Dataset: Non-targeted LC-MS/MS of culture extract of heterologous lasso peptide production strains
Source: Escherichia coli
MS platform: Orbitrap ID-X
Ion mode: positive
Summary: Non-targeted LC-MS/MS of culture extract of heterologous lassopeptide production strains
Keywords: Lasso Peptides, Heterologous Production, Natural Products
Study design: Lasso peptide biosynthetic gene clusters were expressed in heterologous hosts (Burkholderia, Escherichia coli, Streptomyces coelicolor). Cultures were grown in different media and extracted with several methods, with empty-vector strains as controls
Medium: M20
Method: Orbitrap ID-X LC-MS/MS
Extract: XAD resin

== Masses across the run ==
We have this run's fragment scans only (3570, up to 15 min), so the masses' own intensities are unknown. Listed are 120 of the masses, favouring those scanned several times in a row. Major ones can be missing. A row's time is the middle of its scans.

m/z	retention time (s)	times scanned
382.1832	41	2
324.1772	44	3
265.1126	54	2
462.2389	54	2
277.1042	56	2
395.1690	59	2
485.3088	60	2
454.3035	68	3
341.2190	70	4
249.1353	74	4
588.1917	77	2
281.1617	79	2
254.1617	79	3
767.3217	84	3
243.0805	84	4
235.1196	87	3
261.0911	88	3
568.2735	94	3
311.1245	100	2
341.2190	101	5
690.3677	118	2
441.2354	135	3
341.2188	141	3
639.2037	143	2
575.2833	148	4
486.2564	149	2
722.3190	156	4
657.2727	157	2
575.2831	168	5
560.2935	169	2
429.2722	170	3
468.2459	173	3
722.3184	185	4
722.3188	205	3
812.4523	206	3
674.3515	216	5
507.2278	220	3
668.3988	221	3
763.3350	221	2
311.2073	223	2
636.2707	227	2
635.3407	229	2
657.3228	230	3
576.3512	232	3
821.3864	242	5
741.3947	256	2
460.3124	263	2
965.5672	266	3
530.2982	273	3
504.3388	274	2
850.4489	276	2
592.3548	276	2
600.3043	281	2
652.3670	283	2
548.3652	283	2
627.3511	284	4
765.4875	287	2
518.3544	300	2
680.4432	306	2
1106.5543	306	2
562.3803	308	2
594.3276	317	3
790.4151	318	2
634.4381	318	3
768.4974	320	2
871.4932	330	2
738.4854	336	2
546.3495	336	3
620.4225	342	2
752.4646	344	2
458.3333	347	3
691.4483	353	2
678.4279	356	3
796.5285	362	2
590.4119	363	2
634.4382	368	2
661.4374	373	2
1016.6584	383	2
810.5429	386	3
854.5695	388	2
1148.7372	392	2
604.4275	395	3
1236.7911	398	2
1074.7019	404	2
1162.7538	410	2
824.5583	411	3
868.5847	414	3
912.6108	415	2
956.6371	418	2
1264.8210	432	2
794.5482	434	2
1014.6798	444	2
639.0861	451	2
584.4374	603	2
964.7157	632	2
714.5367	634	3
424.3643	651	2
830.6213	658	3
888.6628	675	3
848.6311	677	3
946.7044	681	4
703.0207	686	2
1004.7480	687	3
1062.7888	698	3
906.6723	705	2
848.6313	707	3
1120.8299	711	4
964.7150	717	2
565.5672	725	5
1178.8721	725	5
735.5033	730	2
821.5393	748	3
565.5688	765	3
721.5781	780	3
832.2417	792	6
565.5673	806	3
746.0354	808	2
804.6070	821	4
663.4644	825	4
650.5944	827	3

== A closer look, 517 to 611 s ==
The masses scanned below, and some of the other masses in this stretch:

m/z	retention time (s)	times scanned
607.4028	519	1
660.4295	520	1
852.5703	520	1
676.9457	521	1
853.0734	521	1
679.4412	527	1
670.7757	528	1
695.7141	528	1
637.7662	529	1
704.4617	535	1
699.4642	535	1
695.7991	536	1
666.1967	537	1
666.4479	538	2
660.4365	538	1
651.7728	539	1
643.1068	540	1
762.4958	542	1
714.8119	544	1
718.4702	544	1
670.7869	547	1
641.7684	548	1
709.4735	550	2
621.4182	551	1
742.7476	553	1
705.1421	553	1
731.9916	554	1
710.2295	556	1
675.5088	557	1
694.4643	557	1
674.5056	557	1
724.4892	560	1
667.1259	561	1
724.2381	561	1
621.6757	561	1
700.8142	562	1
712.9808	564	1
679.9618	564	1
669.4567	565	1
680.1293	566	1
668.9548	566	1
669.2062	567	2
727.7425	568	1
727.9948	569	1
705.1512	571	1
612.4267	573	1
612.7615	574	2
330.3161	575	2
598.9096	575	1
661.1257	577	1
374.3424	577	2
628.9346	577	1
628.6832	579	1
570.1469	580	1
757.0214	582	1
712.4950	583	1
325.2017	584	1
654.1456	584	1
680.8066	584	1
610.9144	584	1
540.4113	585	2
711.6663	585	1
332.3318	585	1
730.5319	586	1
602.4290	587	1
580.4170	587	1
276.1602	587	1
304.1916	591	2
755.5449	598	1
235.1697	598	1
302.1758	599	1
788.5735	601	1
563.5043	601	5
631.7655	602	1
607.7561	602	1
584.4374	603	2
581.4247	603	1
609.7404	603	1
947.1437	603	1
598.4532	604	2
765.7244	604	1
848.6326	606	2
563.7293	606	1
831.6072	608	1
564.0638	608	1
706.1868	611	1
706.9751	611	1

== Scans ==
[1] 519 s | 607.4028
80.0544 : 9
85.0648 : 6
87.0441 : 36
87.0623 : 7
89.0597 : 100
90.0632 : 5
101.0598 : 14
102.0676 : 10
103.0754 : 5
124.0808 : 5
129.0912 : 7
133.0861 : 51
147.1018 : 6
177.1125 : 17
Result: Low-mass fragments fit 129.0912 C7H13O2+, 101.0598 C5H9O2+, 89.0597 C4H9O2+, 87.0441 C4H7O2+, 85.0648 C5H9O+. Often a marker: 89.0597 (polyethylene glycol unit); isomers are possible. No formula scored well. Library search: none.

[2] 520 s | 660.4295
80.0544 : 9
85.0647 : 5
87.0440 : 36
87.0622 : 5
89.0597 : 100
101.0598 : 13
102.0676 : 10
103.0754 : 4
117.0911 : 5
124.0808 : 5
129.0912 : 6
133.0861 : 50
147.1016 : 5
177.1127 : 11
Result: Low-mass fragments fit 129.0912 C7H13O2+, 101.0598 C5H9O2+, 89.0597 C4H9O2+, 87.0440 C4H7O2+. Often a marker: 89.0597 (polyethylene glycol unit); isomers are possible. No formula scored well. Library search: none.

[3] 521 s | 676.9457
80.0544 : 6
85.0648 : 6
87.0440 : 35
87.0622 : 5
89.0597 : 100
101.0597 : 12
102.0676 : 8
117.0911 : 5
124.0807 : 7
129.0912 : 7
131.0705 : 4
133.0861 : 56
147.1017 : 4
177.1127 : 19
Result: Low-mass fragments fit 129.0912 C7H13O2+, 101.0597 C5H9O2+, 89.0597 C4H9O2+, 87.0440 C4H7O2+, 85.0648 C5H9O+. Often a marker: 89.0597 (polyethylene glycol unit); isomers are possible. No formula scored well. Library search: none.

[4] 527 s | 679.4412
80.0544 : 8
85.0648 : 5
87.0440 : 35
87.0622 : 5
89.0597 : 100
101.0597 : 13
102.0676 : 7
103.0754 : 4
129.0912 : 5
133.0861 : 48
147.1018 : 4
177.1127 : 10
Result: Low-mass fragments fit 101.0597 C5H9O2+, 89.0597 C4H9O2+, 87.0440 C4H7O2+, 85.0648 C5H9O+. Often a marker: 89.0597 (polyethylene glycol unit); isomers are possible. Tentative formulas, best first: C38H63O10+, score 0.21; C36H64NaO10+, score 0.18; C33H68KO11+, score 0.12. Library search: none.

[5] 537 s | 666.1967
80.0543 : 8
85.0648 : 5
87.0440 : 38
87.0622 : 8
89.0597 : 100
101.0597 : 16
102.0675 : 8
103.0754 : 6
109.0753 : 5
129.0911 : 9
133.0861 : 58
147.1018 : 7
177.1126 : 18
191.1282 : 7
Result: Low-mass fragments fit 147.1018 C7H15O3+, 129.0911 C7H13O2+, 101.0597 C5H9O2+, 89.0597 C4H9O2+, 87.0440 C4H7O2+. Often a marker: 89.0597 (polyethylene glycol unit); isomers are possible. Tentative formulas, best first: C35H33NNaO11+, score 0.10; C37H32NO11+, score 0.10. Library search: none.

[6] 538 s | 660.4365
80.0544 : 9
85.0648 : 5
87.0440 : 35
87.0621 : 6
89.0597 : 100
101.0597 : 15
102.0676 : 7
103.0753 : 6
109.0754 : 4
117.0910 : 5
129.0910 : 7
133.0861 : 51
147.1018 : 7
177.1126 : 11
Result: Low-mass fragments fit 147.1018 C7H15O3+, 129.0910 C7H13O2+, 101.0597 C5H9O2+, 89.0597 C4H9O2+, 87.0440 C4H7O2+. Often a marker: 89.0597 (polyethylene glycol unit); isomers are possible. No formula scored well. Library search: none.

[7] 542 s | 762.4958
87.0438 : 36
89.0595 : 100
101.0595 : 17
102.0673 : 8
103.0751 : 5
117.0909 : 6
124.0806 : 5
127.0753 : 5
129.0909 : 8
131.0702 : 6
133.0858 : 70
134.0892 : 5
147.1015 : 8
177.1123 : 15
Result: Low-mass fragments fit 147.1015 C7H15O3+, 129.0909 C7H13O2+, 101.0595 C5H9O2+, 89.0595 C4H9O2+, 87.0438 C4H7O2+. Often a marker: 89.0595 (polyethylene glycol unit); isomers are possible. No formula scored well. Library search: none.

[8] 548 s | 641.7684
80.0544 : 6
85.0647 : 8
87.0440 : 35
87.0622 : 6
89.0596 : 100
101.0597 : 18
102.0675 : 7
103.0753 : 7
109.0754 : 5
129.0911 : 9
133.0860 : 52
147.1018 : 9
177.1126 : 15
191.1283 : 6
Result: Low-mass fragments fit 147.1018 C7H15O3+, 129.0911 C7H13O2+, 101.0597 C5H9O2+, 89.0596 C4H9O2+, 87.0440 C4H7O2+. Often a marker: 89.0596 (polyethylene glycol unit); isomers are possible. No formula scored well. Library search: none.

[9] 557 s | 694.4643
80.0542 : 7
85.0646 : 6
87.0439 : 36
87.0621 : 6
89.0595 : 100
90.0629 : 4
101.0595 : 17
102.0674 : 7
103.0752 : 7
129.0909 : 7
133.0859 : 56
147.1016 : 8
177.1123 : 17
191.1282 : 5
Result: Low-mass fragments fit 147.1016 C7H15O3+, 129.0909 C7H13O2+, 101.0595 C5H9O2+, 89.0595 C4H9O2+, 87.0439 C4H7O2+. Often a marker: 89.0595 (polyethylene glycol unit); isomers are possible. Tentative formulas, best first: C35H69NO10P+, score 0.21. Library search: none.

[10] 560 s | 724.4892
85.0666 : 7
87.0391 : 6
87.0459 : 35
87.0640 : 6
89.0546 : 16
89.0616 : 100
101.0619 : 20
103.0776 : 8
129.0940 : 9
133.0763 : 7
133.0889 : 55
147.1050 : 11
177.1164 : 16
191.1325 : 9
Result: Best ion formula, uncertain: C40H71NO8P+. This spectrum alone may not be enough to confirm it. Some main peaks are unassigned, so the spectrum may be mixed.

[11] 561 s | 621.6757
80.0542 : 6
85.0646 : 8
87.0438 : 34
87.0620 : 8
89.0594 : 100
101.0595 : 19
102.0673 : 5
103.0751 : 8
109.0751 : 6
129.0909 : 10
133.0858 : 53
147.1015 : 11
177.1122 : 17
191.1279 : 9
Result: Low-mass fragments fit 147.1015 C7H15O3+, 129.0909 C7H13O2+, 101.0595 C5H9O2+, 89.0594 C4H9O2+, 87.0438 C4H7O2+. Often a marker: 89.0594 (polyethylene glycol unit); isomers are possible. No formula scored well. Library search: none.

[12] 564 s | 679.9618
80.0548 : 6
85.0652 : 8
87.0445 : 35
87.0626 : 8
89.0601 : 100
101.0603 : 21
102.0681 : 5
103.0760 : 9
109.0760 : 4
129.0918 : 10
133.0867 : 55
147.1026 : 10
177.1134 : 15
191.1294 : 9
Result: Low-mass fragments fit 103.0760 C5H11O2+, 101.0603 C5H9O2+, 89.0601 C4H9O2+, 87.0445 C4H7O2+, 85.0652 C5H9O+. Often a marker: 89.0601 (polyethylene glycol unit); isomers are possible. No formula scored well. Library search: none.

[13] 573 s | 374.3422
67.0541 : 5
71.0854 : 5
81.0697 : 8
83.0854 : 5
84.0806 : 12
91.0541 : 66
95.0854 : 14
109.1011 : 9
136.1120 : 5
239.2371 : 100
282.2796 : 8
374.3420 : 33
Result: Assigned product ions: 239.2371 C16H31O+, 91.0541 C7H7+. C25H44NO+; most likely C25H44NO as [M]+. No structure assigned. Class: Benzene and substituted derivatives.
Candidates for C25H44NO [M]+, with the chance of each: CCCCCCCCCCCC(=O)CCCC[N+](C)(C)Cc1ccccc1 (in silico) (0.15) | CCCCCCCCCCCCC(=O)CCC[N+](C)(C)Cc1ccccc1 (in silico) (0.06) | none of these (0.79)

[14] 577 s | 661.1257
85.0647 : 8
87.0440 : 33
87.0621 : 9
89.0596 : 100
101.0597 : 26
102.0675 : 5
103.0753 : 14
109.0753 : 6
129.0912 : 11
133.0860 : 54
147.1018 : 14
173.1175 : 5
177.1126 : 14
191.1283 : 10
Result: Assigned product ions: 101.0597 C5H9O2+, 89.0596 C4H9O2+, 87.0440 C4H7O2+. Ion C26H29O20+; neutral C26H28O20, RDBE 13; structure open.

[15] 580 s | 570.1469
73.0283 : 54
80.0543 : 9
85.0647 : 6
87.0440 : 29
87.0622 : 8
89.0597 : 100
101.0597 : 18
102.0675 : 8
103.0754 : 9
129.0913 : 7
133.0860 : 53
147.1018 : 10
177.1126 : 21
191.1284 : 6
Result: Level 4: C24H24O15 | [M+NH4]+.

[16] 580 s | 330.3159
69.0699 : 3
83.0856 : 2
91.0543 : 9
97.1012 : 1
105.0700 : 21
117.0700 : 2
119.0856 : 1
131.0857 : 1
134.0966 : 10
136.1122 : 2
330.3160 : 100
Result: Assigned ions: 136.1122 C9H14N+, 134.0966 C9H12N+, 105.0700 C8H9+, 91.0543 C7H7+, 83.0856 C6H11+, 69.0699 C5H9+. The ion is C23H40N+.

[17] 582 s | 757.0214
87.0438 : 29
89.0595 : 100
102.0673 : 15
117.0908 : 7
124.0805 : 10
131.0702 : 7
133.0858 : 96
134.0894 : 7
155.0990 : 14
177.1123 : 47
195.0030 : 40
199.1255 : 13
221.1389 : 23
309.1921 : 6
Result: Low-mass fragments fit 131.0702 C6H11O3+, 117.0908 C6H13O2+, 89.0595 C4H9O2+, 87.0438 C4H7O2+. Often a marker: 89.0595 (polyethylene glycol unit); isomers are possible. No formula scored well. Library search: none.

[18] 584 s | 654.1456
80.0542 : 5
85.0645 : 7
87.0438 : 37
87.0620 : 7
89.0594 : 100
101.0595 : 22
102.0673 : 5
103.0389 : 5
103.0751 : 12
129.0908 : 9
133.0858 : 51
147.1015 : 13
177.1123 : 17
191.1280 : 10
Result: Low-mass fragments fit 147.1015 C7H15O3+, 103.0751 C5H11O2+, 101.0595 C5H9O2+, 89.0594 C4H9O2+, 87.0438 C4H7O2+. Often a marker: 89.0594 (polyethylene glycol unit); isomers are possible. Tentative formulas, best first: C31H28NO15+, score 0.36. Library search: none.

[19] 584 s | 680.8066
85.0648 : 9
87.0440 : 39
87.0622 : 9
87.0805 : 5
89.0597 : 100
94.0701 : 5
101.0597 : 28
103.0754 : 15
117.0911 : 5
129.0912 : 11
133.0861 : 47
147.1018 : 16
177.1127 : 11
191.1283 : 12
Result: Low-mass fragments fit 147.1018 C7H15O3+, 103.0754 C5H11O2+, 101.0597 C5H9O2+, 89.0597 C4H9O2+, 87.0440 C4H7O2+. Often a marker: 89.0597 (polyethylene glycol unit); isomers are possible. No formula scored well. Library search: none.

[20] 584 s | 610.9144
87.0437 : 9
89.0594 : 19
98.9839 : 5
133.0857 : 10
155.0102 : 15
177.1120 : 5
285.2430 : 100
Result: Low-mass fragments fit 89.0594 C4H9O2+, 87.0437 C4H7O2+. Often a marker: 89.0594 (polyethylene glycol unit); isomers are possible. No formula scored well. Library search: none.

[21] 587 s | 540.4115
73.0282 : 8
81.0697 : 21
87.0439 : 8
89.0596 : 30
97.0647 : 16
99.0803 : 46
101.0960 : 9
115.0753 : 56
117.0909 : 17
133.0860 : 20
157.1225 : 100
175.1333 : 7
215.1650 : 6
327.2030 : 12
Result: Fragments: 157.1225 C9H17O2+, 115.0753 C6H11O2+. C27H58NO9+; most likely C27H54O9 as [M+NH4]+. No structure assigned. Class: Organooxygen compounds.
Candidates for C27H54O9 [M+NH4]+, with the chance of each: C=CCOCC(C)OCC(C)OCC(C)OCC(C)OCC(C)OCC(C)OCC(C)OCC(C)O (in silico) (0.20) | none of these (0.80)

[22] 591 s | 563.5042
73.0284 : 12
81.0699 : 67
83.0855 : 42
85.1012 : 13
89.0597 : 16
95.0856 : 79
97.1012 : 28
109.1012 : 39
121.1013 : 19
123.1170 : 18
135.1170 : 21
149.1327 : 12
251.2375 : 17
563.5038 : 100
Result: Fragment formulas: 109.1012 C8H13+, 95.0856 C7H11+, 83.0855 C6H11+, 81.0699 C6H9+. Best ion formula, uncertain: C36H67O4+.

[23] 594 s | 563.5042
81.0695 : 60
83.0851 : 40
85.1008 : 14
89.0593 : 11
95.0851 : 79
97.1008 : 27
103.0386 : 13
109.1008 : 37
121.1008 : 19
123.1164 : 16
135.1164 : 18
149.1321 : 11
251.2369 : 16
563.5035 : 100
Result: Assigned ions: 109.1008 C8H13+, 95.0851 C7H11+, 83.0851 C6H11+, 81.0695 C6H9+. Best ion formula, uncertain: C36H67O4+.

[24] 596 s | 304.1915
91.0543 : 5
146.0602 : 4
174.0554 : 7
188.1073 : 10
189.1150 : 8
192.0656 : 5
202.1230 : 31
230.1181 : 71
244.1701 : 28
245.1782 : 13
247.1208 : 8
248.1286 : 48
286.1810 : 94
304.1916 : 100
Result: Fragments: 286.1810 C18H24NO2+, 230.1181 C14H16NO2+. The ion is C18H26NO3+.

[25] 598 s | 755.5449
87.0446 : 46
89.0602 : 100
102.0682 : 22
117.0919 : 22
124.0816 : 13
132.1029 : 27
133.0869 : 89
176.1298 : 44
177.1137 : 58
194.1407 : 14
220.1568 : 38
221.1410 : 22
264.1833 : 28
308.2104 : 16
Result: Low-mass fragments fit 89.0602 C4H9O2+, 87.0446 C4H7O2+. Often a marker: 89.0602 (polyethylene glycol unit); isomers are possible. No formula scored well. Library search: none.

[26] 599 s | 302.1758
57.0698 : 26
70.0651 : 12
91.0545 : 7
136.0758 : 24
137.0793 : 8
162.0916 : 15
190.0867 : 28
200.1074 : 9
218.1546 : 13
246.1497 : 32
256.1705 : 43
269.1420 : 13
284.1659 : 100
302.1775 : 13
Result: Neutral losses: H2O to 284.1659, CH2O2 to 256.1705. Fragment formulas: 256.1705 C17H22NO+, 246.1497 C15H20NO2+, 190.0867 C11H12NO2+. The ion is C18H24NO3+.

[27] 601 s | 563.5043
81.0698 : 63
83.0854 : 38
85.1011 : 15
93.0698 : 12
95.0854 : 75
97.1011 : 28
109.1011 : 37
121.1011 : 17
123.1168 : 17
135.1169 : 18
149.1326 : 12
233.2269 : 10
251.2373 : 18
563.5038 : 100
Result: Assigned product ions: 135.1169 C10H15+, 109.1011 C8H13+, 97.1011 C7H13+, 95.0854 C7H11+, 83.0854 C6H11+, 81.0698 C6H9+. The ion is C36H67O4+. Class: Glycerolipids.

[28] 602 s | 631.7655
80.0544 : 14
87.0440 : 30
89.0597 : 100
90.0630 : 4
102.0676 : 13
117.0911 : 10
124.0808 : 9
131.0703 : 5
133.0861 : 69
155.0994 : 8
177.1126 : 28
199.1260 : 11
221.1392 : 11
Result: Low-mass fragments fit 117.0911 C6H13O2+, 89.0597 C4H9O2+, 87.0440 C4H7O2+. Often a marker: 89.0597 (polyethylene glycol unit); isomers are possible. No formula scored well. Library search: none.

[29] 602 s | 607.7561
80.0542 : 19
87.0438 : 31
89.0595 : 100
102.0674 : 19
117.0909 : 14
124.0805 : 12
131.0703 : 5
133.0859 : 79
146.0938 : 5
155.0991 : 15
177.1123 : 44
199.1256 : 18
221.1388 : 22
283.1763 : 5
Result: Low-mass fragments fit 117.0909 C6H13O2+, 89.0595 C4H9O2+, 87.0438 C4H7O2+. Often a marker: 89.0595 (polyethylene glycol unit); isomers are possible. No formula scored well. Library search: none.

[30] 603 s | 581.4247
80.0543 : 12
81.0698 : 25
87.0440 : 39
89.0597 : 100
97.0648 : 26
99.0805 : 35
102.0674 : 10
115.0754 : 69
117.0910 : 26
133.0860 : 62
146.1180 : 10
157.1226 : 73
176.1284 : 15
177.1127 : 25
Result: Best ion formula, uncertain: C30H61O10+. Another ion of the same compound would help confirm this.

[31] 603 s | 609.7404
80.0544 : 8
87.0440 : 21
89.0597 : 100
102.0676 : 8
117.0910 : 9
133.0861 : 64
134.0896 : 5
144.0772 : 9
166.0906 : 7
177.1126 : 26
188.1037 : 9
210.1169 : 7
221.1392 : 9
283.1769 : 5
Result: Low-mass fragments fit 144.0772 C5H10N3O2+, 117.0910 C6H13O2+, 89.0597 C4H9O2+, 87.0440 C4H7O2+. Often a marker: 89.0597 (polyethylene glycol unit); isomers are possible. No formula scored well. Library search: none.

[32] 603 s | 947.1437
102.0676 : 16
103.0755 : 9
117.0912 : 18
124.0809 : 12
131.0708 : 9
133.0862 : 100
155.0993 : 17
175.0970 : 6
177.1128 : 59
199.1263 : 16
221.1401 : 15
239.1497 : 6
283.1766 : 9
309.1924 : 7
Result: Low-mass fragments fit 131.0708 C6H11O3+, 117.0912 C6H13O2+, 103.0755 C5H11O2+. No formula scored well. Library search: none.

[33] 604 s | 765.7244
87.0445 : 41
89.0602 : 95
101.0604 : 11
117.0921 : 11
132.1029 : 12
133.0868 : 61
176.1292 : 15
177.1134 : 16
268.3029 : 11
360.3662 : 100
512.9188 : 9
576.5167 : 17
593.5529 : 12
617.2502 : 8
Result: Low-mass fragments fit 101.0604 C5H9O2+, 89.0602 C4H9O2+, 87.0445 C4H7O2+. Often a marker: 89.0602 (polyethylene glycol unit); isomers are possible. No formula scored well. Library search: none.

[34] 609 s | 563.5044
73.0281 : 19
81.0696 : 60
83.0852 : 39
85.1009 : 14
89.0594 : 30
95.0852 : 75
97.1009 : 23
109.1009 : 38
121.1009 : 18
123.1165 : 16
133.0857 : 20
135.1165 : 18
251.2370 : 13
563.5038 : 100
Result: Fragments: 95.0852 C7H11+, 83.0852 C6H11+, 81.0696 C6H9+. The ion is C36H67O4+. Class: Glycerolipids.

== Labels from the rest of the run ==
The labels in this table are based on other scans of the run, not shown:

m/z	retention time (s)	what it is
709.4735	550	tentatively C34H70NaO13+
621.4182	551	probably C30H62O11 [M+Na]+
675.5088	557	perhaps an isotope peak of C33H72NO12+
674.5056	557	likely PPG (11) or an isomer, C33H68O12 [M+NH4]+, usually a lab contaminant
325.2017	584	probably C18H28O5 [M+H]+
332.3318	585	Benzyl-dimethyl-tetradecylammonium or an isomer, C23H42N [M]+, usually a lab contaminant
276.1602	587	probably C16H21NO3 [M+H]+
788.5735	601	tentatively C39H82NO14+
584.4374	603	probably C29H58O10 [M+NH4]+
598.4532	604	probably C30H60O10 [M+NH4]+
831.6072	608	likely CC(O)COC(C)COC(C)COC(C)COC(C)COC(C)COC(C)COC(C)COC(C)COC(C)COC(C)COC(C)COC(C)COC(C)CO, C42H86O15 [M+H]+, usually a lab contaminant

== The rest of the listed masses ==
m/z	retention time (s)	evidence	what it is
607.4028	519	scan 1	unknown
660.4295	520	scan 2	unknown
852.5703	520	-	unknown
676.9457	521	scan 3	unknown
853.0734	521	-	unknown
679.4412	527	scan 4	unknown
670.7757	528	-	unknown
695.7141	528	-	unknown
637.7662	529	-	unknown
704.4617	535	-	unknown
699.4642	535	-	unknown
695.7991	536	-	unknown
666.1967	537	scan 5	unknown
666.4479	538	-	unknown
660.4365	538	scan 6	unknown
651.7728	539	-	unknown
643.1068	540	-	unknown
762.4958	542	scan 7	unknown
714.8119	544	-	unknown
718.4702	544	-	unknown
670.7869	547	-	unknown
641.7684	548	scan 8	unknown
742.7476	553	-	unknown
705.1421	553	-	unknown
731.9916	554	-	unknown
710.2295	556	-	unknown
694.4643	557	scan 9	unknown
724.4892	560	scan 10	tentatively C40H71NO8P+ (the spectrum may be mixed)
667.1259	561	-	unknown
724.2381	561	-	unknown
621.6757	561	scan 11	unknown
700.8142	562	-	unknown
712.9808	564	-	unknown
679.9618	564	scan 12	unknown
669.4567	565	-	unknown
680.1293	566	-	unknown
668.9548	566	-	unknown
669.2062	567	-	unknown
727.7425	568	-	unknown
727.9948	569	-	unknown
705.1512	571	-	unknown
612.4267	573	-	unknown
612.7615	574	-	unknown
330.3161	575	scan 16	C23H40N+
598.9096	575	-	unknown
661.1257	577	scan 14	C26H29O20+
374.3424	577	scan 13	probably C25H44NO [M]+
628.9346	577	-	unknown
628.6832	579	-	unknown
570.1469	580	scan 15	probably C24H24O15 [M+NH4]+
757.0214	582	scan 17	unknown
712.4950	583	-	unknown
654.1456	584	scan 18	unknown
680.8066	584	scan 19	unknown
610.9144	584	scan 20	unknown
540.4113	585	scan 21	probably C27H54O9 [M+NH4]+
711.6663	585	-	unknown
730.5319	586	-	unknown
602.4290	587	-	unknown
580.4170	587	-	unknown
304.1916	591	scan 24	C18H26NO3+
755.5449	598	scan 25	unknown
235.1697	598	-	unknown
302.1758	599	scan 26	C18H24NO3+
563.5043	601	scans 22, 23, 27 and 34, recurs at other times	tentatively C36H67O4+ (perhaps background, or a peak's tail)
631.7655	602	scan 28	unknown
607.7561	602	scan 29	unknown
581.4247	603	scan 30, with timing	probably [M+H]+ of the molecule that gives 598.4532 (C30H60O10)
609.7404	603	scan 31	unknown
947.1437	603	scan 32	unknown
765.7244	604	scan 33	unknown
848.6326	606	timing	probably [M+NH4]+ of the molecule that gives 831.6072 (C42H86O15), usually a lab contaminant
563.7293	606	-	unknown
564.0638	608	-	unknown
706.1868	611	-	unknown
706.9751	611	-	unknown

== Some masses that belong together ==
- At 604 s, 2 masses probably come from one molecule, C30H60O10: 598.4532 [M+NH4]+ and 581.4247 [M+H]+.
- At 608 s, 2 masses probably come from one molecule, likely CC(O)COC(C)COC(C)COC(C)COC(C)COC(C)COC(C)COC(C)COC(C)COC(C)COC(C)COC(C)COC(C)COC(C)CO (C42H86O15), usually a lab contaminant: 831.6072 [M+H]+ and 848.6326 [M+NH4]+.